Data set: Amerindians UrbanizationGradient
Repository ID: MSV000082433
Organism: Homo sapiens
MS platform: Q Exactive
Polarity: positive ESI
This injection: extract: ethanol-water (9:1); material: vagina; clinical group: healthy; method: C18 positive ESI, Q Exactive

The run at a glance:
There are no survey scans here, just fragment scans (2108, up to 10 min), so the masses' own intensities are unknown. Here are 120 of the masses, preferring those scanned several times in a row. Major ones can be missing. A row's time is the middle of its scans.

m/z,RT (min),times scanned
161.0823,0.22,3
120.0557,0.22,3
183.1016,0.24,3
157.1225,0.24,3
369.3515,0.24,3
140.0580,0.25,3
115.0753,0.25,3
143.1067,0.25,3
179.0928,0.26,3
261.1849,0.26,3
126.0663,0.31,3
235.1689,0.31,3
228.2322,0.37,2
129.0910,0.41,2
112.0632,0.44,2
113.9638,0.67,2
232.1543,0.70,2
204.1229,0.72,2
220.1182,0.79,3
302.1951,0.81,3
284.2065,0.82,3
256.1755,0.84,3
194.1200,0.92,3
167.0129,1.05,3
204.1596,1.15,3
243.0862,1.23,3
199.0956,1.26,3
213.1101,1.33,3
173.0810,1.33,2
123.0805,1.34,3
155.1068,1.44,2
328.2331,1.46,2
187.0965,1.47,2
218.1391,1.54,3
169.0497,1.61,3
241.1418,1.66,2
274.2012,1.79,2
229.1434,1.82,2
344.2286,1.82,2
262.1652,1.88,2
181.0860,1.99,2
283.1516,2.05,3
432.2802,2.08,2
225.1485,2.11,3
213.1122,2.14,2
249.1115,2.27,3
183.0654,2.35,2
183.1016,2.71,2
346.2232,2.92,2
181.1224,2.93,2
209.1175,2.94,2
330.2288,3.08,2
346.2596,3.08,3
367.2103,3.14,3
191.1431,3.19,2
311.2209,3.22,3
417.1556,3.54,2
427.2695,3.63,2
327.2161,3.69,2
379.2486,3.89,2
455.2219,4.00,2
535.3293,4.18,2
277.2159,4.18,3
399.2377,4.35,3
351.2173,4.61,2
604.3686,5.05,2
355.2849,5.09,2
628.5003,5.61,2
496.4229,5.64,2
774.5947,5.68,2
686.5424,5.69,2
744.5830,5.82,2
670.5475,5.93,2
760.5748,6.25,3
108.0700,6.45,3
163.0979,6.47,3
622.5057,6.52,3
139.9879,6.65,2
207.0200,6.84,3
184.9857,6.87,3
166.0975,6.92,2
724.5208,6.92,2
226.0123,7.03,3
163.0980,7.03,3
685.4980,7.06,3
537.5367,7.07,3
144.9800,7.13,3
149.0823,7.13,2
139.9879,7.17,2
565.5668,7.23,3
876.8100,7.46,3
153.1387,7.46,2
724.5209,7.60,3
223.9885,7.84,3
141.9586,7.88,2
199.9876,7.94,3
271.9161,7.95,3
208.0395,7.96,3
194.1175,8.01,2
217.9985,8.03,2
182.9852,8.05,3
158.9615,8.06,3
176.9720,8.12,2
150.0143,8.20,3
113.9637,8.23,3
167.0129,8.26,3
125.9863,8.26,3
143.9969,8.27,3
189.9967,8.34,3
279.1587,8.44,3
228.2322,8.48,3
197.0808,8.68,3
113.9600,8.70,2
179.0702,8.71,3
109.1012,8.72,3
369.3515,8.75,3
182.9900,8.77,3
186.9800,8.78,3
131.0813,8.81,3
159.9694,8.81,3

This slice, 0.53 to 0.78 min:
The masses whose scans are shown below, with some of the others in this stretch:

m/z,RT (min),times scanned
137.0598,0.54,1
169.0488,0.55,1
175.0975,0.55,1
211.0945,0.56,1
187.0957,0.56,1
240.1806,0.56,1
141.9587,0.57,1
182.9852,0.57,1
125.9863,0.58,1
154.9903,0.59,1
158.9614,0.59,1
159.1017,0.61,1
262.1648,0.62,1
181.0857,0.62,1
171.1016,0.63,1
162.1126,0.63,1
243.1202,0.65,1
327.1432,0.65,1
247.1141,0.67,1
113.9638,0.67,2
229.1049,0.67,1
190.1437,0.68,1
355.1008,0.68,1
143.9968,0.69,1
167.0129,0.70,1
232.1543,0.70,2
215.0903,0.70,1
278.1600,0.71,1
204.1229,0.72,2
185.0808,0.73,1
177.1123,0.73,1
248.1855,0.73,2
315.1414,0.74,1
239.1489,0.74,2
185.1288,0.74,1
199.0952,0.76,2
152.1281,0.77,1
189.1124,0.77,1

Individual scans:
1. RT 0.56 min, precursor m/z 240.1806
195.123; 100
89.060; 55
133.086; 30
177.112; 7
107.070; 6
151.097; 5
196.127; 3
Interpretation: Likely 3,6,9,12-Tetraoxatetradecan-1-ol, CCOCCOCCOCCOCCO (C10H22O5, [M+NH4]+). (p = 0.73). Class: Organooxygen compounds.
Assigned peaks:
  195.123 = C8H19O5+
  177.112 = C8H17O4+
  151.097 = C6H15O4+ (piece *OCCOCCOCCO)
  107.070 = C4H11O3+ (piece *OCCOCCO)
  89.060 = C4H9O2+
Possible structures for C10H22O5 [M+NH4]+ (probability):
  3,6,9,12-Tetraoxatetradecan-1-ol, CCOCCOCCOCCOCCO (0.73)
  other (0.27)

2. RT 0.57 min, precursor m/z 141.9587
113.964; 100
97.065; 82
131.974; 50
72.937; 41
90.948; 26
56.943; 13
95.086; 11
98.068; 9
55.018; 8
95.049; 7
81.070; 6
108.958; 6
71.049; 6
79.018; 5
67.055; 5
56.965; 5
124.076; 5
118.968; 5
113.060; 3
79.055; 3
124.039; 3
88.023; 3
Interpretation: Probably not a sample metabolite as such: iron adduct ion, FeC3H4NO2+. (p = 0.97)

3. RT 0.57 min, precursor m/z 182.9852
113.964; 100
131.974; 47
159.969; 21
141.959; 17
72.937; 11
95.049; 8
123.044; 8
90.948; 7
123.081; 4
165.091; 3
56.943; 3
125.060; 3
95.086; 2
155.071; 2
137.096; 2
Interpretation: Probably not a sample metabolite as such: iron adduct ion, FeC5H7N2O2+. (p = 0.93)

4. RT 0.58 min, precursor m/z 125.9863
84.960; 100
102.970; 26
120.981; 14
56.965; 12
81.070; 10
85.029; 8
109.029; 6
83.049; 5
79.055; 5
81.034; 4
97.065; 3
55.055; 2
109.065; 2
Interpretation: Probably not a sample metabolite as such: calcium adduct ion, CaC3H4NO2+. (p = 0.65)

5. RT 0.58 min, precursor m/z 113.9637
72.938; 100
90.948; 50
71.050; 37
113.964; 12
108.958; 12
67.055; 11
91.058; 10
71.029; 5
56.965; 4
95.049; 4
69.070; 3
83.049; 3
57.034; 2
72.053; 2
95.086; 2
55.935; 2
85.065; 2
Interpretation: Probably not a sample metabolite as such: iron adduct ion, FeC2H4NO+. (p = 0.97)

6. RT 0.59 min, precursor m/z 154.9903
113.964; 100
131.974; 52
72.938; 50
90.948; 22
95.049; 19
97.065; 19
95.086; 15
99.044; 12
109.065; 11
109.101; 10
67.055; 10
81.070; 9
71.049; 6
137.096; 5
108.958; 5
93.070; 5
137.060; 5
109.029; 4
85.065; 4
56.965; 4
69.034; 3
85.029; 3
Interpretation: Probably not a sample metabolite as such: iron adduct ion, FeC4H7N2O+. (p = 0.96)

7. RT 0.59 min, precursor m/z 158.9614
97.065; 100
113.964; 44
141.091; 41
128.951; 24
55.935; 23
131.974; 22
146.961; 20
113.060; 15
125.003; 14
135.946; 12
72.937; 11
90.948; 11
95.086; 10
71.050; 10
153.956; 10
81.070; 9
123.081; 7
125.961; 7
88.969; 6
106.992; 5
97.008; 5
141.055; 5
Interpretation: Likely salt cluster ion. (p = 0.80)

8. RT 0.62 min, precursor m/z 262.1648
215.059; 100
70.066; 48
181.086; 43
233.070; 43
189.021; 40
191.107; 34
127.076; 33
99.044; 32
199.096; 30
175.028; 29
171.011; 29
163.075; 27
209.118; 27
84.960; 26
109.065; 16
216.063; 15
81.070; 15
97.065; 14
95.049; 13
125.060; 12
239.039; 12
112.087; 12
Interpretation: Tentative composition C12H24NO5+. (p = 0.73).
Assigned peaks:
  209.118 = C12H17O3+
  199.096 = C10H15O4+
  191.107 = C12H15O2+
  181.086 = C10H13O3+
  163.075 = C10H11O2+
  127.076 = C7H11O2+
  125.060 = C7H9O2+
  109.065 = C7H9O+
  99.044 = C5H7O2+
  97.065 = C6H9O+
  95.049 = C6H7O+
  81.070 = C6H9+

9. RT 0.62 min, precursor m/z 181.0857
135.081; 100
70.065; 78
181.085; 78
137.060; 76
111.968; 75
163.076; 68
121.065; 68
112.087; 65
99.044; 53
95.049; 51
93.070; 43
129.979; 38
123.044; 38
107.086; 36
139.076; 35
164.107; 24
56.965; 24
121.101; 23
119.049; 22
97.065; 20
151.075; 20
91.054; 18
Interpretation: Neutral losses: H2O to 163.076, CH2O2 to 135.081, C2H4O2 to 121.065, C2H2O3 to 107.086. By mass alone: 135.081 C9H11O+, 123.044 C7H7O2+, 121.065 C8H9O+, 112.087 C5H10N3+, 107.086 C8H11+, 99.044 C5H7O2+, 97.065 C6H9O+, 95.049 C6H7O+, 93.070 C7H9+, 91.054 C7H7+, 70.065 C4H8N+.

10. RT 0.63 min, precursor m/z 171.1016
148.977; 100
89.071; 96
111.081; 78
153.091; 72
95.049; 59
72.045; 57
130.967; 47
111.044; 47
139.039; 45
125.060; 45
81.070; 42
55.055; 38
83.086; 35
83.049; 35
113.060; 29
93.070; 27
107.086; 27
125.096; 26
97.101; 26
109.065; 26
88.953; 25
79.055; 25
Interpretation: Ion C9H15O3+, likely [M+H]+ of C9H14O3; structure open. (p = 0.97).
Assigned peaks:
  153.091 = C9H13O2+
  125.060 = C7H9O2+
  113.060 = C6H9O2+
  111.081 = C7H11O+
  111.044 = C6H7O2+
  109.065 = C7H9O+
  107.086 = C8H11+
  97.101 = C7H13+
  95.049 = C6H7O+
  93.070 = C7H9+
  83.086 = C6H11+
  83.049 = C5H7O+
  81.070 = C6H9+
  79.055 = C6H7+
  55.055 = C4H7+

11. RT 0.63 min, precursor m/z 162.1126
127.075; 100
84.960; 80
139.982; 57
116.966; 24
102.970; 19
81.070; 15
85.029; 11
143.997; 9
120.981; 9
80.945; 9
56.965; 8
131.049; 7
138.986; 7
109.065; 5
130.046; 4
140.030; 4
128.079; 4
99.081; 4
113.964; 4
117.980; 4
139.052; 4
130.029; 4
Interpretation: Ion C7H16NO3+, likely [M+NH4]+ of C7H12O3; structure open. Some main peaks are unassigned, so the spectrum may be mixed.

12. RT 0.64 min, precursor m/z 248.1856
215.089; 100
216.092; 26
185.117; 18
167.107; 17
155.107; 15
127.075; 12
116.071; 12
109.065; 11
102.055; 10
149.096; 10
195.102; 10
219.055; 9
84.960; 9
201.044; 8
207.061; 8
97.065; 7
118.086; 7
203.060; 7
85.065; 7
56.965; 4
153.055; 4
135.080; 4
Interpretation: Ion C12H26NO4+, likely [M+NH4]+ of C12H22O4; structure open.

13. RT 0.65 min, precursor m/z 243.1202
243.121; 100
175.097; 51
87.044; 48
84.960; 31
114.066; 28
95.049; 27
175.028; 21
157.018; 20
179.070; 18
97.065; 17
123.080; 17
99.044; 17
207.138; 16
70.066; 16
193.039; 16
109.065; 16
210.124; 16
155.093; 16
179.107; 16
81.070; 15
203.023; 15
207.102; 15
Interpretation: By mass alone: 155.093 C6H11N4O+, 114.066 C4H8N3O+, 87.044 C4H7O2+, 81.070 C6H9+, 70.066 C4H8N+.

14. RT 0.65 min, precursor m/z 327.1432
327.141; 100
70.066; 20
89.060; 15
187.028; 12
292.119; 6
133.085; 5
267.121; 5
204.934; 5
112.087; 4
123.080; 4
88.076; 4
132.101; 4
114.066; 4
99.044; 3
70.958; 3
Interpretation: By mass alone: 114.066 C4H8N3O+, 112.087 C5H10N3+, 99.044 C5H7O2+, 89.060 C4H9O2+, 88.076 C4H10NO+, 70.066 C4H8N+.

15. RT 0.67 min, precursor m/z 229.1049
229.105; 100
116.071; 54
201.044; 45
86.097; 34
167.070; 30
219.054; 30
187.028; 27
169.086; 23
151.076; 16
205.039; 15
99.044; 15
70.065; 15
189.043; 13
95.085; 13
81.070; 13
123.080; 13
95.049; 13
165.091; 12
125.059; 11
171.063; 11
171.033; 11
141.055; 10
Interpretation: By mass alone: 95.085 C7H11+, 86.097 C5H12N+, 70.065 C4H8N+.

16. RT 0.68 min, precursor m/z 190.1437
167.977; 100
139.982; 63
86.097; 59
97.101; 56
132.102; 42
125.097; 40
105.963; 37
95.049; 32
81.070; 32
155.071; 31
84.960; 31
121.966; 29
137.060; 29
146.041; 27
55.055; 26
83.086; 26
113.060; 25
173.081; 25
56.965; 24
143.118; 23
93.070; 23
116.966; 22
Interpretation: Tentative composition C9H20NO3+.

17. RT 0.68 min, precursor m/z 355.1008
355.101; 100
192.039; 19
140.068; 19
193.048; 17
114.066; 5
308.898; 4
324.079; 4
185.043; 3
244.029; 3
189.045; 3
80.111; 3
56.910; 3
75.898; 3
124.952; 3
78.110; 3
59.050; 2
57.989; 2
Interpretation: Ion formula C14H20NaO9+; adduct and structure open. A better scan would help confirm this.

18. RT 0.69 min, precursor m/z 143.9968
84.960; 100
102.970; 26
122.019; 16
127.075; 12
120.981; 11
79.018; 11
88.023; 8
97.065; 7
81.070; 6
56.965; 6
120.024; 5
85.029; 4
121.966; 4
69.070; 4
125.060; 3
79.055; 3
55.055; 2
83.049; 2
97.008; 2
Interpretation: Likely inorganic or metal-containing ion. (p = 0.80)

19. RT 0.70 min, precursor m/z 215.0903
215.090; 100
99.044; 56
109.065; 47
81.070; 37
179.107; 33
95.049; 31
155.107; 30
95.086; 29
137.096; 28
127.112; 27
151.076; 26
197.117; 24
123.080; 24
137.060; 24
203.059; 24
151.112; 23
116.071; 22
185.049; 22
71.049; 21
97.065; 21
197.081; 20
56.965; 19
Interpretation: Neutral losses: H2O to 197.081. By mass alone: 155.107 C9H15O2+, 151.076 C9H11O2+, 137.096 C9H13O+, 127.112 C8H15O+, 109.065 C7H9O+, 99.044 C5H7O2+, 97.065 C6H9O+, 95.086 C7H11+, 95.049 C6H7O+, 81.070 C6H9+, 71.049 C4H7O+.

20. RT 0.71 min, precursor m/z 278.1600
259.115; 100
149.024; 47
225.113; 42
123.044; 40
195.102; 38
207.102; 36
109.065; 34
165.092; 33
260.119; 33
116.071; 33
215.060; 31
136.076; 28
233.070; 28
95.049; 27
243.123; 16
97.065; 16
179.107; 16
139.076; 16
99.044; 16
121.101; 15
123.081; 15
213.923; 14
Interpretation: Tentative composition C12H24NO6+. (p = 0.81).
Assigned peaks:
  243.123 = C12H19O5+
  225.113 = C12H17O4+
  207.102 = C12H15O3+
  195.102 = C11H15O3+
  179.107 = C11H15O2+
  165.092 = C10H13O2+
  149.024 = C8H5O3+
  139.076 = C8H11O2+
  123.044 = C7H7O2+
  109.065 = C7H9O+
  99.044 = C5H7O2+
  97.065 = C6H9O+
  95.049 = C6H7O+

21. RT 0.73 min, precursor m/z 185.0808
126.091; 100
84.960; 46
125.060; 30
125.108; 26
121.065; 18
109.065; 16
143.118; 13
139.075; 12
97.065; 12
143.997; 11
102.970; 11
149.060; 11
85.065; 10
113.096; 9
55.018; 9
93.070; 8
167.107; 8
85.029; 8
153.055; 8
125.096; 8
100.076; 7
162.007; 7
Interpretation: Ion formula C9H13O4+; adduct and structure open. Some main peaks are unassigned, so the spectrum may be mixed.

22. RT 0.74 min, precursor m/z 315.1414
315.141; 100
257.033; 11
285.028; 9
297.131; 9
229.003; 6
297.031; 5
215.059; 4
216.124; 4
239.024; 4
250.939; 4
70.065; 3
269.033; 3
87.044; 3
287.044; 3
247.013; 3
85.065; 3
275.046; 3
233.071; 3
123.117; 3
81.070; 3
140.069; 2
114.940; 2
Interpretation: Neutral losses: H2O to 297.131. By mass alone: 123.117 C9H15+, 87.044 C4H7O2+, 85.065 C5H9O+, 81.070 C6H9+, 70.065 C4H8N+.

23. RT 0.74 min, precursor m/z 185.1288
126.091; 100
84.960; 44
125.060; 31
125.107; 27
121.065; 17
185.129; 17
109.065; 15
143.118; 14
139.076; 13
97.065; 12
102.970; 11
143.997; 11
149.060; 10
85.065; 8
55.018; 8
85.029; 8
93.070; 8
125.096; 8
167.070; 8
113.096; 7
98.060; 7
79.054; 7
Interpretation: Ion C9H17N2O2+, likely [M+H]+ of C9H16N2O2; structure open. (p = 0.73).
Assigned peaks:
  185.129 = C9H17N2O2+ (precursor)
  143.118 = C7H15N2O+
  139.076 = C8H11O2+
  126.091 = C7H12NO+
  125.060 = C7H9O2+
  121.065 = C8H9O+
  113.096 = C7H13O+
  109.065 = C7H9O+
  98.060 = C5H8NO+
  97.065 = C6H9O+
  93.070 = C7H9+
  85.065 = C5H9O+
  85.029 = C4H5O2+
  79.054 = C6H7+
  55.018 = C3H3O+
Possible structures for C9H16N2O2 [M+H]+ (probability):
  N-[3-(2-oxopyrrolidin-1-yl)propyl]acetamide, CC(=O)NCCCN1CCCC1=O (0.32)
  other (0.68)

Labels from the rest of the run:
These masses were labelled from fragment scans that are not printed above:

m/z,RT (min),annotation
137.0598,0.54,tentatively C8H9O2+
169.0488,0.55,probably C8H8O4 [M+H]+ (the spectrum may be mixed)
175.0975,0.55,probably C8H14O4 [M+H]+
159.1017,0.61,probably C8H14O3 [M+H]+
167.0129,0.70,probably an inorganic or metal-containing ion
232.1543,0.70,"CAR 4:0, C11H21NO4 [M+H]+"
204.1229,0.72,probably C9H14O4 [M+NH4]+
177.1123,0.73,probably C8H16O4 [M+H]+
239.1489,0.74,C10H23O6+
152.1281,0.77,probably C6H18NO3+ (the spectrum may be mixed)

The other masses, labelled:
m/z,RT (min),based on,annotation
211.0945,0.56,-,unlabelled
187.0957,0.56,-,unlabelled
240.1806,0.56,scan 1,"likely 3,6,9,12-Tetraoxatetradecan-1-ol, C10H22O5 [M+NH4]+, usually a lab contaminant"
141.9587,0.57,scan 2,probably an iron adduct ion
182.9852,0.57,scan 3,probably an iron adduct ion
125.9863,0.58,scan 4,probably a calcium adduct ion
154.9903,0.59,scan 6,probably an iron adduct ion
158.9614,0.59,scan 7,probably a salt cluster ion
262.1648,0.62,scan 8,tentatively C12H24NO5+
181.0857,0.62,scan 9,unlabelled
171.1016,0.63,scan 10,probably C9H14O3 [M+H]+
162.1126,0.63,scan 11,probably C7H12O3 [M+NH4]+ (the spectrum may be mixed)
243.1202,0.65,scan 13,unlabelled
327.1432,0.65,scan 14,unlabelled
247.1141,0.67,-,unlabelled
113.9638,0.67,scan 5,probably an iron adduct ion
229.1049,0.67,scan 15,unlabelled
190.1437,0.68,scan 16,tentatively C9H20NO3+
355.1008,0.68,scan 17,probably C14H20NaO9+
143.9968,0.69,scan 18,probably an inorganic or metal-containing ion
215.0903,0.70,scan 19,unlabelled
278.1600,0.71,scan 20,tentatively C12H24NO6+
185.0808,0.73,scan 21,probably C9H13O4+ (the spectrum may be mixed)
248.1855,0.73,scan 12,probably C12H22O4 [M+NH4]+
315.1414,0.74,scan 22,unlabelled
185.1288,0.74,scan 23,probably C9H16N2O2 [M+H]+
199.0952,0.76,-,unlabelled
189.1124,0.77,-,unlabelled